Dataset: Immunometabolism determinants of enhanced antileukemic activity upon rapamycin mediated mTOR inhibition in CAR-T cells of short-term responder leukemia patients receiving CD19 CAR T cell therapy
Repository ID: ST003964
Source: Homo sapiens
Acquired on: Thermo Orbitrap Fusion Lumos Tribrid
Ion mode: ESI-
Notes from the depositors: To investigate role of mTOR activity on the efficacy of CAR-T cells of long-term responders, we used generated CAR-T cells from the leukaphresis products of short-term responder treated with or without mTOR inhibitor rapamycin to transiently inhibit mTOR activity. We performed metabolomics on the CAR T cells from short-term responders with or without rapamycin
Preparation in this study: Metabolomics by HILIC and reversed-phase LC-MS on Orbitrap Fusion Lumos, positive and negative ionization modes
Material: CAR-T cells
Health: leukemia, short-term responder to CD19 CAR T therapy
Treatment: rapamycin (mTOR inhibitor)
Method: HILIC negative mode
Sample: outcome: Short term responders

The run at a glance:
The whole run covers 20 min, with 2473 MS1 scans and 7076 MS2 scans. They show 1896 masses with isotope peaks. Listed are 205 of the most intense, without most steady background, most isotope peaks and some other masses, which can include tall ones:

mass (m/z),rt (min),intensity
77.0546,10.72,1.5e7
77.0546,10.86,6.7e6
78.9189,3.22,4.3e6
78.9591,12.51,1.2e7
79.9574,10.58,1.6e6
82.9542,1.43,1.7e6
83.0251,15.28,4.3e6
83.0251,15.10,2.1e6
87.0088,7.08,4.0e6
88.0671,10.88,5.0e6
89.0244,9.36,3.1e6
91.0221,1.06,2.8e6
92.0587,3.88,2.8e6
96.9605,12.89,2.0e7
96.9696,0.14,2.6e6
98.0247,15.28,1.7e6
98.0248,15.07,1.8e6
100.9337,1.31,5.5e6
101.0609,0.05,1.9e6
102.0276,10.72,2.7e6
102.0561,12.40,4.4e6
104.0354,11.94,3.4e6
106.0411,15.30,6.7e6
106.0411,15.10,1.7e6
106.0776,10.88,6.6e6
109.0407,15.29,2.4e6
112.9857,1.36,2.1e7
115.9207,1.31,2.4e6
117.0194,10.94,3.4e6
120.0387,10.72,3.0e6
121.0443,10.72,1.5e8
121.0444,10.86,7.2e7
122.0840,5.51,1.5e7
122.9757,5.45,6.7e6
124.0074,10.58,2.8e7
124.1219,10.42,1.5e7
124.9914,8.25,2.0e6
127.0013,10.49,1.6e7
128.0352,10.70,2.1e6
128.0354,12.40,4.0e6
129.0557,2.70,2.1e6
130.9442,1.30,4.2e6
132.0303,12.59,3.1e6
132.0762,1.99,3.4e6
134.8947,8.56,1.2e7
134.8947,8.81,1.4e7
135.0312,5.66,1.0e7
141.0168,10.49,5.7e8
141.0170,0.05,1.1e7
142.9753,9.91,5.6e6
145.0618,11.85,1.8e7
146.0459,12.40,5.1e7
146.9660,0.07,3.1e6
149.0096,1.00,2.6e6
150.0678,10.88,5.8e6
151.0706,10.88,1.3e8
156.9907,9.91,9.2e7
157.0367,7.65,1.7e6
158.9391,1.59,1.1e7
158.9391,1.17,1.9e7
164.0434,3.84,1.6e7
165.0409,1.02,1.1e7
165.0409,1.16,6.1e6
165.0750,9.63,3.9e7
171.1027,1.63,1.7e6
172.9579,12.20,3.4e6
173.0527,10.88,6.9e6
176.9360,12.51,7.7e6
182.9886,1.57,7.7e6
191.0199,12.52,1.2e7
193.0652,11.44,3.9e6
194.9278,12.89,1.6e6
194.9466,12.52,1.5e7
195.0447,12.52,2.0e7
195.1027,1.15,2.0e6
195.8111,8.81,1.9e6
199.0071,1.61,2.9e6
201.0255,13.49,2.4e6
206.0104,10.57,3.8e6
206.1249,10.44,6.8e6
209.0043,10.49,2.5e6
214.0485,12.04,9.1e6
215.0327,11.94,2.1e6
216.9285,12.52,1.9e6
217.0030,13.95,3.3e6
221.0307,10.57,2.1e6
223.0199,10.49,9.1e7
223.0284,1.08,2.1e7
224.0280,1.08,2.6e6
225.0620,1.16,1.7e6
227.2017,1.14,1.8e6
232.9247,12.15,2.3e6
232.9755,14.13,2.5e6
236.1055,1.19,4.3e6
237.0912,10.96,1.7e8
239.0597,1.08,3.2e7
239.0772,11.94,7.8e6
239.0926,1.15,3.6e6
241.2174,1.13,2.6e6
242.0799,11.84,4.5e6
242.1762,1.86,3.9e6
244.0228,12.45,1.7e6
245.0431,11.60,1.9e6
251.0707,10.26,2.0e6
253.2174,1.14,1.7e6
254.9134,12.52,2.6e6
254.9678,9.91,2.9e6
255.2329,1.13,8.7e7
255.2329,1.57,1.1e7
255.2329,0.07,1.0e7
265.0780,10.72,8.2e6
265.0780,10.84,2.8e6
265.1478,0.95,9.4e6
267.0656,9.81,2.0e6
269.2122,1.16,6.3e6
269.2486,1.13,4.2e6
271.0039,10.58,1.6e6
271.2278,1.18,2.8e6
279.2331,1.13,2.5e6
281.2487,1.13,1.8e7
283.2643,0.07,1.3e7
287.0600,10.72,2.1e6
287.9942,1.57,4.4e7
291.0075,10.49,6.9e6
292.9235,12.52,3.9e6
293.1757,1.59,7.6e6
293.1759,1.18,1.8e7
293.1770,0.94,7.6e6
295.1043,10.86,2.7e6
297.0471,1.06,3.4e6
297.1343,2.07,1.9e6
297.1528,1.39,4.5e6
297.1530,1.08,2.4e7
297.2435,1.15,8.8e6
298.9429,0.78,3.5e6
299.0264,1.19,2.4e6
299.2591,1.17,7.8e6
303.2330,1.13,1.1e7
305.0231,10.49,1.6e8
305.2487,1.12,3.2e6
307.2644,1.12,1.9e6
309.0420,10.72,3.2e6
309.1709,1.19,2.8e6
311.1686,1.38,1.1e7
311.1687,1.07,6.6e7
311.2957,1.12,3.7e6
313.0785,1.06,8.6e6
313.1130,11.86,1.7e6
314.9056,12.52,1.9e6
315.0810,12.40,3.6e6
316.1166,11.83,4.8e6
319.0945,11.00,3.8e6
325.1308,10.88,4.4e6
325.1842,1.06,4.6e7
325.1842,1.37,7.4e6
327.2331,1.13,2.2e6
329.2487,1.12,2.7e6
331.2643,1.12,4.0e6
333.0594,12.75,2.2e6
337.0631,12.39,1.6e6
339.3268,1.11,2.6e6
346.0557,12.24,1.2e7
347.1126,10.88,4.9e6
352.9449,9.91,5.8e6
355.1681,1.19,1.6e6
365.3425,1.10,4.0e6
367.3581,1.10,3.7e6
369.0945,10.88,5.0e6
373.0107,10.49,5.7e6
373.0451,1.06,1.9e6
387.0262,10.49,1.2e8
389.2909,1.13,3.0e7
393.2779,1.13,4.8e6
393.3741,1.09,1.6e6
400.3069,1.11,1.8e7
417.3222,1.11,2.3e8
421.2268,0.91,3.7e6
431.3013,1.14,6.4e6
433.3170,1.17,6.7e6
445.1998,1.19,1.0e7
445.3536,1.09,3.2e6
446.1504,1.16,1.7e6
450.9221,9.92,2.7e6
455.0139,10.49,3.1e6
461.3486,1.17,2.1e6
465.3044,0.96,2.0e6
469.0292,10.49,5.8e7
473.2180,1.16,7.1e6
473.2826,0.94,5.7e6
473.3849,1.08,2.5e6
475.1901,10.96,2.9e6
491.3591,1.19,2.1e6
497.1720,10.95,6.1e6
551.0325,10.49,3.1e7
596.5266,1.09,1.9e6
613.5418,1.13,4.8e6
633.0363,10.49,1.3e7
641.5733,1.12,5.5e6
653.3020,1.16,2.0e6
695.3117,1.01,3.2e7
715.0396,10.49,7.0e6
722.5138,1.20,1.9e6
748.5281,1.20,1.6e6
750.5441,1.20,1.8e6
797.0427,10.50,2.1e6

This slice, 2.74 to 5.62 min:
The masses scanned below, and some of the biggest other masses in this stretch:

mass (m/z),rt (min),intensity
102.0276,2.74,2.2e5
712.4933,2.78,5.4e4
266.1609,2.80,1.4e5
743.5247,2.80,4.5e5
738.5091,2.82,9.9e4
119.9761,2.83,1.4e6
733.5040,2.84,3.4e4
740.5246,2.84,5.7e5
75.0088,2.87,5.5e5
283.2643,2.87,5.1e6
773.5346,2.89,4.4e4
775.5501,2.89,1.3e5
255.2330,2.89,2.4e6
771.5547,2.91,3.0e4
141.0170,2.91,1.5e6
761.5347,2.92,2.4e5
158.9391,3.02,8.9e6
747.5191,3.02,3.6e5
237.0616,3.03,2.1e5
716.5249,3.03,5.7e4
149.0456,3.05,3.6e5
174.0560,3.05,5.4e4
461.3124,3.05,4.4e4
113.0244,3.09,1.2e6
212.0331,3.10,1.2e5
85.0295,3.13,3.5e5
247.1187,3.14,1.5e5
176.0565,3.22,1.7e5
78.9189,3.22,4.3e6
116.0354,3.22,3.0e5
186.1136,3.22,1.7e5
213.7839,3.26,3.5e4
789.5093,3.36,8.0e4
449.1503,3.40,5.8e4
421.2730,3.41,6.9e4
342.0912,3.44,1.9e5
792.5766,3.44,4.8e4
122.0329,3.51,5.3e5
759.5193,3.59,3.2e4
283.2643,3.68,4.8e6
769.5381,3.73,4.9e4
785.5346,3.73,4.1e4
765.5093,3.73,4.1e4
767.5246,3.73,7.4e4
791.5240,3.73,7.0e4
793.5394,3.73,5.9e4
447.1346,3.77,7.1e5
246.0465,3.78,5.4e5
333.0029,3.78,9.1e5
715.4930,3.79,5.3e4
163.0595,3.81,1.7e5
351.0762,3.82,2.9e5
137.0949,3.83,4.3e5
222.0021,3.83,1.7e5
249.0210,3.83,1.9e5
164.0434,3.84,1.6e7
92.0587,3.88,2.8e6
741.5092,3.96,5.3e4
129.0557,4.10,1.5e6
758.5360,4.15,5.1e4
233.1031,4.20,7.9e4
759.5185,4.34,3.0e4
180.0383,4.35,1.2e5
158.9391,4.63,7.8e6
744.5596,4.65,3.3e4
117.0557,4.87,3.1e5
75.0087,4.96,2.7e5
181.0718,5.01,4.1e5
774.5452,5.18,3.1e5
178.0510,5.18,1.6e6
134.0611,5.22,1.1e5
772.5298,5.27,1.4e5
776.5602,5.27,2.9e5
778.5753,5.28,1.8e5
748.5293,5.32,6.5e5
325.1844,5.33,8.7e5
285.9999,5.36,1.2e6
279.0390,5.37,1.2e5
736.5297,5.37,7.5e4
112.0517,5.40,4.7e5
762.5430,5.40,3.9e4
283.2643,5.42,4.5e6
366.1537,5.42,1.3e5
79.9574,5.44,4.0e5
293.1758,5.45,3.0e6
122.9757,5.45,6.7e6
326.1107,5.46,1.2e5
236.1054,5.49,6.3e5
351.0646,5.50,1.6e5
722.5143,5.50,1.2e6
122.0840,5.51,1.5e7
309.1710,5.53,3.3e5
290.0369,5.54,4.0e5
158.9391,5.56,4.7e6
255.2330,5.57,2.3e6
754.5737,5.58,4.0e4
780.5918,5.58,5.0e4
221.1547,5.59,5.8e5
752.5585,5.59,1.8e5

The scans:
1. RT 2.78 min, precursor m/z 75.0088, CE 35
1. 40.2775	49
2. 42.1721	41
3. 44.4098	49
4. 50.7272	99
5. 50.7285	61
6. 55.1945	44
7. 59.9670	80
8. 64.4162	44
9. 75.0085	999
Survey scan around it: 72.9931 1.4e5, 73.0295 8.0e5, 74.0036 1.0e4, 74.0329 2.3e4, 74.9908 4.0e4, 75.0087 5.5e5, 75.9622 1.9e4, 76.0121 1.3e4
Ion formula C2H3O3-; adduct and structure open. This scan alone may not settle the call.

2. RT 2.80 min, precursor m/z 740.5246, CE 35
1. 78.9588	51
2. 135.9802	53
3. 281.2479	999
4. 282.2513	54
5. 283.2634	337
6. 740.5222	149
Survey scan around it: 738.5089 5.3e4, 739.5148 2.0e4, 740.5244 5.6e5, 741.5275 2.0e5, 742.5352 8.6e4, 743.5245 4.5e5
Likely formula C41H76NO8P ([M-H]-, ion C41H75NO8P-). (p = 0.96).
Peak formulas, by exact mass:
740.5222 = C41H75NO8P- precursor
283.2634 = C18H35O2-
281.2479 = C18H33O2-
135.9802 = C2H3NO4P-
78.9588 = O3P-
Ranked candidates for C41H76NO8P [M-H]-:
0.21 CCCCCCCCC=CCCCCCCCC(=O)OC(COC(=O)CCCCCCCCCCCCCCCCC)COP(=O)(O)OCC#N (in silico)
0.79 other

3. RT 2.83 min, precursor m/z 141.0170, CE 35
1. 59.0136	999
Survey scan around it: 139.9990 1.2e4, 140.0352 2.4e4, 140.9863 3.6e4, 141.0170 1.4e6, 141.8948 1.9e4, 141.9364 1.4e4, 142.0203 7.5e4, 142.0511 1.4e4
Reads as salt cluster ion (C4H6O4Na-). (p = 0.97)

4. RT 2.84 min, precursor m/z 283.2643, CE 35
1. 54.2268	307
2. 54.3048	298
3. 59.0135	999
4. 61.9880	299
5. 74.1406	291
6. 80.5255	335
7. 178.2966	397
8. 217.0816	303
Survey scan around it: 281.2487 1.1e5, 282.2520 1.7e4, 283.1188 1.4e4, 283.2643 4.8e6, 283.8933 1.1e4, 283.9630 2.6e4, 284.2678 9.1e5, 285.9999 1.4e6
Ion formula C18H35O2-; adduct and structure open. Some main peaks are unassigned, so the spectrum may be mixed.

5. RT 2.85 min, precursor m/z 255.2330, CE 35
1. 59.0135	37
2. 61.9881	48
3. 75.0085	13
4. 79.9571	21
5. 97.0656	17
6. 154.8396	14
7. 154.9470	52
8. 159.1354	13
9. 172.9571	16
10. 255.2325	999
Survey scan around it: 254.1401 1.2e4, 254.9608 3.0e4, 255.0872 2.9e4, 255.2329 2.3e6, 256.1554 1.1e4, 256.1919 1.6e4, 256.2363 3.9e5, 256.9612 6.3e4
Ion formula C16H31O2-; adduct and structure open.

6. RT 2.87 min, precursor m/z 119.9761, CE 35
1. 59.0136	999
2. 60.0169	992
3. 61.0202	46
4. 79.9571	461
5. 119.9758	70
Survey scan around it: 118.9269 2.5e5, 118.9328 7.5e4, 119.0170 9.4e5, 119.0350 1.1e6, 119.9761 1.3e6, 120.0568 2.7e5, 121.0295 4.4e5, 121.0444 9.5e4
Tentative composition C2H2NO3S-. Some main peaks are unassigned, so the spectrum may be mixed.

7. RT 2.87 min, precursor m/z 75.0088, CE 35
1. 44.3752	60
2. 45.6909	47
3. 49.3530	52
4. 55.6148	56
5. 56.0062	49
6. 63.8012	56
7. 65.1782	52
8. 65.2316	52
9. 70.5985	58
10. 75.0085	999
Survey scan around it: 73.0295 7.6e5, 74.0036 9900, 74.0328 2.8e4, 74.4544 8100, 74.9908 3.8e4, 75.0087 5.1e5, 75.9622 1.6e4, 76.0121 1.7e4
Ion formula C2H3O3-; adduct and structure open. This scan alone may not settle the call.

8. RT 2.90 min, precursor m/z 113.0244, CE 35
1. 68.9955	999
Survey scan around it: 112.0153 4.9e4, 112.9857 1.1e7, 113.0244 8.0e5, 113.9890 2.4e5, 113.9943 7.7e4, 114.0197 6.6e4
Likely formula C5H6O3 ([M-H]-, ion C5H5O3-). Some main peaks are unassigned, so the spectrum may be mixed. The spectrum may be mixed.

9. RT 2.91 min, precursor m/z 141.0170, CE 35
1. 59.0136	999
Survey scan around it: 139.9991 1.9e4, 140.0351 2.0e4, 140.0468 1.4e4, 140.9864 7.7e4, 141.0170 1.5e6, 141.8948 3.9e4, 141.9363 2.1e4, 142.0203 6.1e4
Reads as salt cluster ion (C4H6O4Na-). This scan alone may not settle the call. (p = 0.95)

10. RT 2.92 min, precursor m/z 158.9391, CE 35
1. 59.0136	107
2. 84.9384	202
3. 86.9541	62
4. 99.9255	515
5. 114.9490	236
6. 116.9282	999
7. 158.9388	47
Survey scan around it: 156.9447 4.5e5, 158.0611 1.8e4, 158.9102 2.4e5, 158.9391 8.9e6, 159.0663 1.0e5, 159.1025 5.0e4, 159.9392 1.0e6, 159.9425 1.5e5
Likely inorganic or metal-containing ion. (p = 0.80)

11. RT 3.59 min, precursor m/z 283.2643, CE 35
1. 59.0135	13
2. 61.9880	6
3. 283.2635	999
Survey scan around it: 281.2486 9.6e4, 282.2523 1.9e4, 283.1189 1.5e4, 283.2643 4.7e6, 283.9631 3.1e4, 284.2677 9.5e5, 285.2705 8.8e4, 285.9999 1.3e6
Ion formula C18H35O2-; adduct and structure open. (p = 1.00).
Peak formulas, by exact mass:
283.2635 = C18H35O2- precursor
59.0135 = C2H3O2-

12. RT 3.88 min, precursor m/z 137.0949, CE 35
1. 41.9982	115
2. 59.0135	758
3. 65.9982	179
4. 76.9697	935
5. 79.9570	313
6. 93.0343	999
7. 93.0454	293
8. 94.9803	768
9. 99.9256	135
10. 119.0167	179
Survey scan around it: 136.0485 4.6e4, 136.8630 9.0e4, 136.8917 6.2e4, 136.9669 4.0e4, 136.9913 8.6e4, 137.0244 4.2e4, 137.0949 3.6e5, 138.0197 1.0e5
Small ions: 93.0454 C5H5N2-, 93.0343 C6H5O-. Often a marker: 93.0343 (phenolate); isomers are possible. The spectrum may be mixed.

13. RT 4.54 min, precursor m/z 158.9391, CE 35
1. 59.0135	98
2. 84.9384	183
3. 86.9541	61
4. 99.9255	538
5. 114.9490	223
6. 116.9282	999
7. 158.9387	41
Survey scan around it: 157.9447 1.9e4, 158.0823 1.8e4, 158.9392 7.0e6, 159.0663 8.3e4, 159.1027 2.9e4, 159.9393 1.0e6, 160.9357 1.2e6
Likely inorganic or metal-containing ion. (p = 0.80)

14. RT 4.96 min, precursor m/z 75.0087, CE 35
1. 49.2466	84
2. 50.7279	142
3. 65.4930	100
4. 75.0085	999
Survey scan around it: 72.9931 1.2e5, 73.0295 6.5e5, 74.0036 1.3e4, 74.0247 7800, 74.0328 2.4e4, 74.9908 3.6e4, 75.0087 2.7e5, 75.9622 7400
Ion formula C2H3O3-; adduct and structure open. May be an in-source fragment.

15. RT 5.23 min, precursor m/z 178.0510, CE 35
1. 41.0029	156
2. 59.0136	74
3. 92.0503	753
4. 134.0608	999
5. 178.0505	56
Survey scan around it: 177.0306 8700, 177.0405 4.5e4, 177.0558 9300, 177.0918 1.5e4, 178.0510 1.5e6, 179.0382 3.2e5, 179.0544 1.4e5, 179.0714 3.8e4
Likely formula C9H9NO3 ([M-H]-, ion C9H8NO3-). (p = 0.96).
Peak formulas, by exact mass:
178.0505 = C9H8NO3- precursor
134.0608 = C8H8NO- (loss of CO2)
92.0503 = C6H6N- (loss of C3H2O3)
59.0136 = C2H3O2- (loss of C7H5NO)
41.0029 = C2HO- (loss of C7H7NO2)
Ranked candidates for C9H9NO3 [M-H]-:
0.46 N-Acetylanthranilic acid, CC(=O)Nc1ccccc1C(=O)O
0.19 4-Acetamidobenzoic acid, CC(=O)Nc1ccc(C(=O)O)cc1
0.35 other

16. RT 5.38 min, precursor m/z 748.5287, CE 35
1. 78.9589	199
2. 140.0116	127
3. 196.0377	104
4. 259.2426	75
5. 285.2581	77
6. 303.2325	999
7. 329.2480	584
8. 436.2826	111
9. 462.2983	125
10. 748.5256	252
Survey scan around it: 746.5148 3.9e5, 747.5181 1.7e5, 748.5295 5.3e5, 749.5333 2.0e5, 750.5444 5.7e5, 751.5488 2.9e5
Likely formula C43H76NO7P ([M-H]-, ion C43H75NO7P-). (p = 0.97). Likely class: Glycerophospholipids.
Peak formulas, by exact mass:
748.5256 = C43H75NO7P- precursor
462.2983 = C23H45NO6P-
436.2826 = C21H43NO6P-
329.2480 = C22H33O2-
303.2325 = C20H31O2-
285.2581 = C21H33-
259.2426 = C19H31-
196.0377 = C5H11NO5P-
140.0116 = C2H7NO4P-
78.9589 = O3P-

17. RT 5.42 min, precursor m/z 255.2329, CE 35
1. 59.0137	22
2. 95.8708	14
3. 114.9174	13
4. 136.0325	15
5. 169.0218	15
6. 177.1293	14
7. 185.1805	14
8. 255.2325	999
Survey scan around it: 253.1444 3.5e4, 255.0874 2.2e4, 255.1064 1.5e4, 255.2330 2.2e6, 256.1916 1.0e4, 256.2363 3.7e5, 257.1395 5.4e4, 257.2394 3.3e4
Tentative composition C16H31O2-. May be an in-source fragment.

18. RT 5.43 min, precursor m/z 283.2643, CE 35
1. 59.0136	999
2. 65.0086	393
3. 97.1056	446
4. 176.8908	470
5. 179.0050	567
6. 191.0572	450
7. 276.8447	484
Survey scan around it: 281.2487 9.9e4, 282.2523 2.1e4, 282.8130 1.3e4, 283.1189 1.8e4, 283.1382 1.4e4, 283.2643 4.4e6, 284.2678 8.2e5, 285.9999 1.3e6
Likely formula C18H36O2 ([M-H]-, ion C18H35O2-). Some main peaks are unassigned, so the spectrum may be mixed.

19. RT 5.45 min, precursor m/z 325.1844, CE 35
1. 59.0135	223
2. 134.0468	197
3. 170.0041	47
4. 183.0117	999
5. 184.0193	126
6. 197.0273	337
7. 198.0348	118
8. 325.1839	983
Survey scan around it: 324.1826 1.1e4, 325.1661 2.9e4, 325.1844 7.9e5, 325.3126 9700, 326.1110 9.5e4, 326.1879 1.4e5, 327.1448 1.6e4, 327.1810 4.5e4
[M-H]- of C18H30O3S; a weak lead is 4-dodecan-6-ylbenzenesulfonic acid, CCCCCCC(CCCCC)c1ccc(S(=O)(=O)O)cc1 or something close to it. (p = 0.52).
Peak formulas, by exact mass:
325.1839 = C18H29O3S- precursor
198.0348 = C9H10O3S-•
197.0273 = C9H9O3S- (loss of C9H20)
184.0193 = C8H8O3S-•
183.0117 = C8H7O3S- (loss of C10H22)
59.0135 = C2H3O2-

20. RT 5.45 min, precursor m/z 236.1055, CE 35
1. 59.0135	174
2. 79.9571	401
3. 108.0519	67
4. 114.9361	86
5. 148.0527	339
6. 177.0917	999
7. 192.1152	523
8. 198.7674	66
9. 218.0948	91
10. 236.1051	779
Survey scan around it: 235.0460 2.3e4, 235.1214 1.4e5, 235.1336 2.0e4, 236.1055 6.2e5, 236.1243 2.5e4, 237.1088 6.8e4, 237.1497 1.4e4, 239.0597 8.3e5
Mass differences fit CO2 to 192.1152. Small ions: 59.0135 C2H3O2-.

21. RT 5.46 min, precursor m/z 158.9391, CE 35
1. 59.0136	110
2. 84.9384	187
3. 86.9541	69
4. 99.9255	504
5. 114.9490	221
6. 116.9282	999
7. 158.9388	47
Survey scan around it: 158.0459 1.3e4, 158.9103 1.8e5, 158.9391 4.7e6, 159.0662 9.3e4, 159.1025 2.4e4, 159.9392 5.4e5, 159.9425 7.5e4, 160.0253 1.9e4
Likely inorganic or metal-containing ion. (p = 0.80)

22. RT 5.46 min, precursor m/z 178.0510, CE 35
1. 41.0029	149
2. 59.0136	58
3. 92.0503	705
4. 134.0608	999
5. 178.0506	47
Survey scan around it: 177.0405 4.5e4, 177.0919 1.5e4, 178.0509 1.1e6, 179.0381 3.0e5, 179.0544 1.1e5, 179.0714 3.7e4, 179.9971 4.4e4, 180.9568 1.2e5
[M-H]- of C9H9NO3; best candidate, uncertain: 4-Acetamidobenzoic acid, CC(=O)Nc1ccc(C(=O)O)cc1. (p = 0.66).
Peak formulas, by exact mass:
178.0506 = C9H8NO3- precursor
134.0608 = C8H8NO- (loss of CO2)
92.0503 = C6H6N- (loss of C3H2O3)
59.0136 = C2H3O2- (loss of C7H5NO)
41.0029 = C2HO- (loss of C7H7NO2)
Ranked candidates for C9H9NO3 [M-H]-:
0.66 4-Acetamidobenzoic acid, CC(=O)Nc1ccc(C(=O)O)cc1
0.06 N-Acetylanthranilic acid, CC(=O)Nc1ccccc1C(=O)O
0.28 other

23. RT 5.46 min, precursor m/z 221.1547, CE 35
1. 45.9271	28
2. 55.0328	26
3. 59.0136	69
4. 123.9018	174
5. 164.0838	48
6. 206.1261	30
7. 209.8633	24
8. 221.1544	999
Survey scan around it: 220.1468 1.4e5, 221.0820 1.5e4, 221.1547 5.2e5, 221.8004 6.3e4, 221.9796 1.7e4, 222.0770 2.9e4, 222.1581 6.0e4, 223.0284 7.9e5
Likely formula C14H22O2 ([M-H]-, ion C14H21O2-).

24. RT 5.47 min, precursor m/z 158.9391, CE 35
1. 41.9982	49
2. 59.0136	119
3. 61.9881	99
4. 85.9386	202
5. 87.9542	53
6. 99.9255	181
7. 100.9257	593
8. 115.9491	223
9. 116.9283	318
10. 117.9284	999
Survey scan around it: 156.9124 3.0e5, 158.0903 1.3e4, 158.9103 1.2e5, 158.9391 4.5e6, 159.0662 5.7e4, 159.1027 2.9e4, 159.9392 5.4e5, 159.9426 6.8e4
Likely inorganic or metal-containing ion. (p = 0.80)

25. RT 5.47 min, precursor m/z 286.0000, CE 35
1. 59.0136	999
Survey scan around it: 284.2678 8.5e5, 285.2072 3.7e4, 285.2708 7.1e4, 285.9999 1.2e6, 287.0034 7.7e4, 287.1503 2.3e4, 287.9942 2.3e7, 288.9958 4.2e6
Small ions: 59.0136 C2H3O2-. Formula candidates: C5H10N3O7P2-, score 0.21.

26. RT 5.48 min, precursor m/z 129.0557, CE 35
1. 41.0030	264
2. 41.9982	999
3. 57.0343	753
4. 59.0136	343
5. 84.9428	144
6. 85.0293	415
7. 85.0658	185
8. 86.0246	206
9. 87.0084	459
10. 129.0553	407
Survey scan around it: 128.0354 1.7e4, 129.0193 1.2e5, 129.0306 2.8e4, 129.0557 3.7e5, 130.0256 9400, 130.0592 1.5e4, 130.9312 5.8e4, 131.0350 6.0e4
Ion formula C6H9O3-; adduct and structure open. (p = 1.00).
Peak formulas, by exact mass:
129.0553 = C6H9O3- precursor
87.0084 = C3H3O3- (loss of C3H6)
85.0658 = C5H9O- (loss of CO2)
85.0293 = C4H5O2- (loss of C2H4O)
59.0136 = C2H3O2- (loss of C4H6O)
57.0343 = C3H5O- (loss of C3H4O2)
41.0030 = C2HO- (loss of C4H8O2)

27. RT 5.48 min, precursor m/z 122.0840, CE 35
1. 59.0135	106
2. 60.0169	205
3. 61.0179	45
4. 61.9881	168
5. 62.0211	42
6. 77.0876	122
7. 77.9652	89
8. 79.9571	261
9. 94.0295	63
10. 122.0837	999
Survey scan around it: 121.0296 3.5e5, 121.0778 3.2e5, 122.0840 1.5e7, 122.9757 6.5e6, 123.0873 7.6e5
No confident match or formula.

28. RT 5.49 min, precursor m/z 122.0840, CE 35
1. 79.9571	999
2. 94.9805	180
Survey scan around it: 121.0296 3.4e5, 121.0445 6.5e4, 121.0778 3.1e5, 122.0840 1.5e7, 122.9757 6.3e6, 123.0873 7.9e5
Likely inorganic or metal-containing ion. (p = 0.80)

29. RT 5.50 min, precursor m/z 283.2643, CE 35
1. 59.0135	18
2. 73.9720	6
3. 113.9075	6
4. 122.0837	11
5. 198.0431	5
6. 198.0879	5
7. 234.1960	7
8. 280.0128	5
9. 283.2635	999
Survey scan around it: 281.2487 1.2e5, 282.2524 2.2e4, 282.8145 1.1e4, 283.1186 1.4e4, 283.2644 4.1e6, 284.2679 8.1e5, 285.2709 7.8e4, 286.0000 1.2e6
Likely formula C18H36O2 ([M-H]-, ion C18H35O2-).

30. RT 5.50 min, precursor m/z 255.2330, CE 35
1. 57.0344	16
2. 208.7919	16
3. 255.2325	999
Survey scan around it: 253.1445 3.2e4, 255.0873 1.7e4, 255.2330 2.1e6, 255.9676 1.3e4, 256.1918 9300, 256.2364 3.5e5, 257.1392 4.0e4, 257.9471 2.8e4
Ion formula C16H31O2-; adduct and structure open. This scan alone may not settle the call. (p = 0.98).
Peak formulas, by exact mass:
255.2325 = C16H31O2- precursor
57.0344 = C3H5O- (loss of C13H26O)
Ranked candidates for C16H32O2 [M-H]-:
0.15 Tetradecyl acetate, CCCCCCCCCCCCCCOC(C)=O
0.85 other

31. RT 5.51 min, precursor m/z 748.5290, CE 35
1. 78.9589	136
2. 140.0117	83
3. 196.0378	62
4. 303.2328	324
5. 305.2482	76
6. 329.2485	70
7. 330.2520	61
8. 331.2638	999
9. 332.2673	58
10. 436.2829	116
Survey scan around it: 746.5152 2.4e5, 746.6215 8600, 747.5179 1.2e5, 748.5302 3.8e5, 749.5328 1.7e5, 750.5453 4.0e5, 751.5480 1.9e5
Tentatively the lipid PE O-38:6 (C43H76NO7P, [M-H]-). (p = 0.52).
Peak formulas, by exact mass:
436.2829 = C21H43NO6P-
331.2638 = C22H35O2-
329.2485 = C22H33O2-
305.2482 = C20H33O2-
303.2328 = C20H31O2-
196.0378 = C5H11NO5P-
140.0117 = C2H7NO4P-
78.9589 = O3P-

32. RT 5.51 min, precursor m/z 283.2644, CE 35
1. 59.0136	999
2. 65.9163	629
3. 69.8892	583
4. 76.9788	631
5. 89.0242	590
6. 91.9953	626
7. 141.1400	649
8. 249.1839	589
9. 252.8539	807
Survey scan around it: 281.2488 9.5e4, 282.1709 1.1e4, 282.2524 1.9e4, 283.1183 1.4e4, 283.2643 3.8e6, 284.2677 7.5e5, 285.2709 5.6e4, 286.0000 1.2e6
Likely formula C18H36O2 ([M-H]-, ion C18H35O2-). Some main peaks are unassigned, so the spectrum may be mixed.

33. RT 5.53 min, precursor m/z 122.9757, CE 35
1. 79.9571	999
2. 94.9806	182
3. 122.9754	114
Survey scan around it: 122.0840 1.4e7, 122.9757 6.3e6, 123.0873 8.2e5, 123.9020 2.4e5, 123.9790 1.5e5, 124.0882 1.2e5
Likely formula C2H4O4S ([M-H]-, ion C2H3O4S-). (p = 1.00).
Peak formulas, by exact mass:
122.9754 = C2H3O4S- precursor
94.9806 = CH3O3S- (loss of CO)
Ranked candidates for C2H4O4S [M-H]-:
0.48 Sulfoacetaldehyde, O=CCS(=O)(=O)O
0.04 oxirane-2-sulfonic acid, O=S(=O)(O)C1CO1
0.48 other

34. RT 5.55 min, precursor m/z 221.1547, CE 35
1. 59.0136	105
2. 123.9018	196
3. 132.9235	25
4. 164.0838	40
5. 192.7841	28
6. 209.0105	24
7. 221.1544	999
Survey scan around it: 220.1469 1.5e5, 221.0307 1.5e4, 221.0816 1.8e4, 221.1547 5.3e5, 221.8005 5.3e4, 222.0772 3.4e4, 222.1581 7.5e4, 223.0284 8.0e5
Likely formula C14H22O2 ([M-H]-, ion C14H21O2-).

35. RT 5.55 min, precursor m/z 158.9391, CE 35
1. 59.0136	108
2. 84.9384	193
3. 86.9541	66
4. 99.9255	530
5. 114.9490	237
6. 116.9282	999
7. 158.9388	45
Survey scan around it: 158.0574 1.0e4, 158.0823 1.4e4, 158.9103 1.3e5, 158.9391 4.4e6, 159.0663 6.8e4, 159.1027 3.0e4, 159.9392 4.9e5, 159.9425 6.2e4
Likely inorganic or metal-containing ion. (p = 0.80)

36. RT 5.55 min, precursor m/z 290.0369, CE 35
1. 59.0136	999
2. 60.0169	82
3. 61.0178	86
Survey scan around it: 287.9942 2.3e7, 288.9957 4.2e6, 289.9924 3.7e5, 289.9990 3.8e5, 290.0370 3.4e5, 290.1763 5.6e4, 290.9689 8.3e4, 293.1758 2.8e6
Small ions: 59.0136 C2H3O2-. Formula candidates: C9H13N3O4PS-, score 0.31. The spectrum may be mixed.

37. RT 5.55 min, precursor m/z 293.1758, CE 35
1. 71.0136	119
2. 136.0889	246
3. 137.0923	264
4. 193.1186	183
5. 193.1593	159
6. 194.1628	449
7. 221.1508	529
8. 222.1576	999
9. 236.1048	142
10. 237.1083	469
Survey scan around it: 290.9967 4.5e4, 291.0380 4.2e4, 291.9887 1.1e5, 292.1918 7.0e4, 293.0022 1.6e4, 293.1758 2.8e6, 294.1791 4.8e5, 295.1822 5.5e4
Tentative composition C17H25O4-. Some main peaks are unassigned, so the spectrum may be mixed.

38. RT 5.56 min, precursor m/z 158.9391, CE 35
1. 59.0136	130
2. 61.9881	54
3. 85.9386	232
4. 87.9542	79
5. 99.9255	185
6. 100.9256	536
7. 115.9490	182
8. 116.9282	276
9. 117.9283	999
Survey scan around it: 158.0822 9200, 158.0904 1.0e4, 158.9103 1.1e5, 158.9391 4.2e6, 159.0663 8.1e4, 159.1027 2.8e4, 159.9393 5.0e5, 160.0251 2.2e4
Likely inorganic or metal-containing ion. (p = 0.80)

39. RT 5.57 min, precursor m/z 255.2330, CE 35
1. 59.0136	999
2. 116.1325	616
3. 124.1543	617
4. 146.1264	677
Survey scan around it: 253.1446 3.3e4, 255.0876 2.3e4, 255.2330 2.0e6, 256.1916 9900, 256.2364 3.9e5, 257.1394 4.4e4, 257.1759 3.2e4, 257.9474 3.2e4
Ion formula C16H31O2-; adduct and structure open. Some main peaks are unassigned, so the spectrum may be mixed.

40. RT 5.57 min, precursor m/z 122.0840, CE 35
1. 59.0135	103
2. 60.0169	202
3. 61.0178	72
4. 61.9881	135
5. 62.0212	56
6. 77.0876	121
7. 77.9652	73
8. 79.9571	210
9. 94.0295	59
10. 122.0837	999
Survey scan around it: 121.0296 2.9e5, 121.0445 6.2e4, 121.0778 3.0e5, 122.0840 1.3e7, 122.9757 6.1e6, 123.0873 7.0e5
Unassigned.

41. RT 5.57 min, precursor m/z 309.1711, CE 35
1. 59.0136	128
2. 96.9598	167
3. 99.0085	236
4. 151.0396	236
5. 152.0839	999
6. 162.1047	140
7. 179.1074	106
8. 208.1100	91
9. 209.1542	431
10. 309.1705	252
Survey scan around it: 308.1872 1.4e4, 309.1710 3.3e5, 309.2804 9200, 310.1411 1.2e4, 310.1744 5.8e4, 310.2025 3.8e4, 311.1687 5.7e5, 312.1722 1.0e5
Tentative composition C17H25O5-. (p = 0.83).
Peak formulas, by exact mass:
309.1705 = C17H25O5- precursor
209.1542 = C13H21O2- (loss of C4H4O3)
179.1074 = C11H15O2- (loss of C6H10O3)
162.1047 = C11H14O-•
152.0839 = C9H12O2-•
151.0396 = C8H7O3- (loss of C9H18O2)
99.0085 = C4H3O3-
59.0136 = C2H3O2-

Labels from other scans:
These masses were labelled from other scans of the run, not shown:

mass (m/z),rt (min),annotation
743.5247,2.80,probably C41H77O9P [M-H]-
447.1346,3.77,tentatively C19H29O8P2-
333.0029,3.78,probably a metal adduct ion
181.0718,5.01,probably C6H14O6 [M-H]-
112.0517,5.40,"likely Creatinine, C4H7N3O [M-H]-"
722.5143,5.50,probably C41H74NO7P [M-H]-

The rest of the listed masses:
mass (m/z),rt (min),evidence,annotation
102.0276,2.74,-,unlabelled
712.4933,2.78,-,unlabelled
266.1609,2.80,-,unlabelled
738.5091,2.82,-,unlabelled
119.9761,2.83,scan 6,tentatively C2H2NO3S- (the spectrum may be mixed)
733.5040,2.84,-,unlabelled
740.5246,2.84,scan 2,probably C41H76NO8P [M-H]-
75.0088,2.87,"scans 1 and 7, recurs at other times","probably C2H3O3- (perhaps background, or a peak's tail)"
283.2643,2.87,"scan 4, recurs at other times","probably C18H35O2- (the spectrum may be mixed) (perhaps background, or a peak's tail)"
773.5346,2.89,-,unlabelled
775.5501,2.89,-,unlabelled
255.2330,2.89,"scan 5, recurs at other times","probably C16H31O2- (perhaps background, or a peak's tail)"
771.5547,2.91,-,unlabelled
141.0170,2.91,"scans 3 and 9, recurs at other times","probably a salt cluster ion (perhaps background, or a peak's tail)"
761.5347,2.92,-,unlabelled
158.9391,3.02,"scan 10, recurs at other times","probably an inorganic or metal-containing ion (perhaps background, or a peak's tail)"
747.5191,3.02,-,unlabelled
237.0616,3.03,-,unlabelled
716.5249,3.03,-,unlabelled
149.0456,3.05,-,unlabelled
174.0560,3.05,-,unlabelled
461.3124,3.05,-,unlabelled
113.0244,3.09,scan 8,probably C5H6O3 [M-H]- (the spectrum may be mixed)
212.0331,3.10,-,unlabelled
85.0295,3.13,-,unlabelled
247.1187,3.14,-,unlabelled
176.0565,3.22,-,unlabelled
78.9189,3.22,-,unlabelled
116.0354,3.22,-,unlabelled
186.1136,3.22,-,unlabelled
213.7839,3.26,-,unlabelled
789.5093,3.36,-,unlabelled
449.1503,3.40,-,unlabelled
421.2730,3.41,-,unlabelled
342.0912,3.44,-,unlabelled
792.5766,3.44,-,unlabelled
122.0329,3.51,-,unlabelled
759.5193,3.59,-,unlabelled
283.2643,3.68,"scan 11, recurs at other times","C18H35O2- (perhaps background, or a peak's tail)"
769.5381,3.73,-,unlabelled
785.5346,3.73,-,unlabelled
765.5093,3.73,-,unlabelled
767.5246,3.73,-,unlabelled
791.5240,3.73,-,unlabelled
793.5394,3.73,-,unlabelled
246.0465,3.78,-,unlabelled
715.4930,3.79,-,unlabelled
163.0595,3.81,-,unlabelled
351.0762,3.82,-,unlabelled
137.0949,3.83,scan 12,unlabelled
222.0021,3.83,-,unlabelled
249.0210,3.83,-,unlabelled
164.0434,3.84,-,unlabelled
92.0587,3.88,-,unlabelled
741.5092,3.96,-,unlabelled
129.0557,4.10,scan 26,C6H9O3-
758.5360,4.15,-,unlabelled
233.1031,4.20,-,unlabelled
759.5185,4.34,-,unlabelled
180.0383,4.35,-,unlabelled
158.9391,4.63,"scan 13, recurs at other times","probably an inorganic or metal-containing ion (perhaps background, or a peak's tail)"
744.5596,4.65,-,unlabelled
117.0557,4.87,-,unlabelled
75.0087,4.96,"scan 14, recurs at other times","probably C2H3O3- (perhaps background, or a peak's tail)"
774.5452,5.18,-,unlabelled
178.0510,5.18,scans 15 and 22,"tentatively 4-Acetamidobenzoic acid, C9H9NO3 [M-H]-"
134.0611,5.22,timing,probably an in-source fragment of the molecule that gives 178.0510 (tentatively 4-Acetamidobenzoic acid)
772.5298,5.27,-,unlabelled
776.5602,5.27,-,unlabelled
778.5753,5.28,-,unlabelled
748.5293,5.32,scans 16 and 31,"tentatively PE O-38:6, C43H76NO7P [M-H]-"
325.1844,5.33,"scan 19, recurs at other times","tentatively 4-dodecan-6-ylbenzenesulfonic acid or an isomer, C18H30O3S [M-H]-, usually a lab contaminant (perhaps background, or a peak's tail)"
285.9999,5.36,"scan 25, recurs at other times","unlabelled (perhaps background, or a peak's tail)"
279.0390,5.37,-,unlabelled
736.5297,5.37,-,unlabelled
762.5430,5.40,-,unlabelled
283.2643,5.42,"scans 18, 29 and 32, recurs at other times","probably C18H36O2 [M-H]- (the spectrum may be mixed) (perhaps background, or a peak's tail)"
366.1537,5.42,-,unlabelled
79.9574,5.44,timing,probably an in-source fragment of the molecule that gives 122.9757 (C2H4O4S)
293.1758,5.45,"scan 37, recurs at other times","tentatively C17H25O4- (the spectrum may be mixed) (perhaps background, or a peak's tail)"
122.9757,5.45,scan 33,probably C2H4O4S [M-H]-
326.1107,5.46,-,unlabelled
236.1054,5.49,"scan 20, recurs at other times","unlabelled (perhaps background, or a peak's tail)"
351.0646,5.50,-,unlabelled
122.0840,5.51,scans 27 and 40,unlabelled
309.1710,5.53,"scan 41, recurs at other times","tentatively C17H25O5- (perhaps background, or a peak's tail)"
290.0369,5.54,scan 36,unlabelled
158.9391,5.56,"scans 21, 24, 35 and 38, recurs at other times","probably an inorganic or metal-containing ion (perhaps background, or a peak's tail)"
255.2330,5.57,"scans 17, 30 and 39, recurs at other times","tentatively C16H31O2- (perhaps background, or a peak's tail)"
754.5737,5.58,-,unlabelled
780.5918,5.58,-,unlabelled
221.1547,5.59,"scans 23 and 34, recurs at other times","probably C14H22O2 [M-H]- (perhaps background, or a peak's tail)"
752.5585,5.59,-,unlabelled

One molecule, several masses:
- At 5.18 min, 2 masses probably come from one molecule, tentatively 4-Acetamidobenzoic acid (C9H9NO3): 178.0510 [M-H]- and 134.0611 fragment.
- At 5.45 min, 2 masses probably come from one molecule, C2H4O4S: 122.9757 [M-H]- and 79.9574 fragment.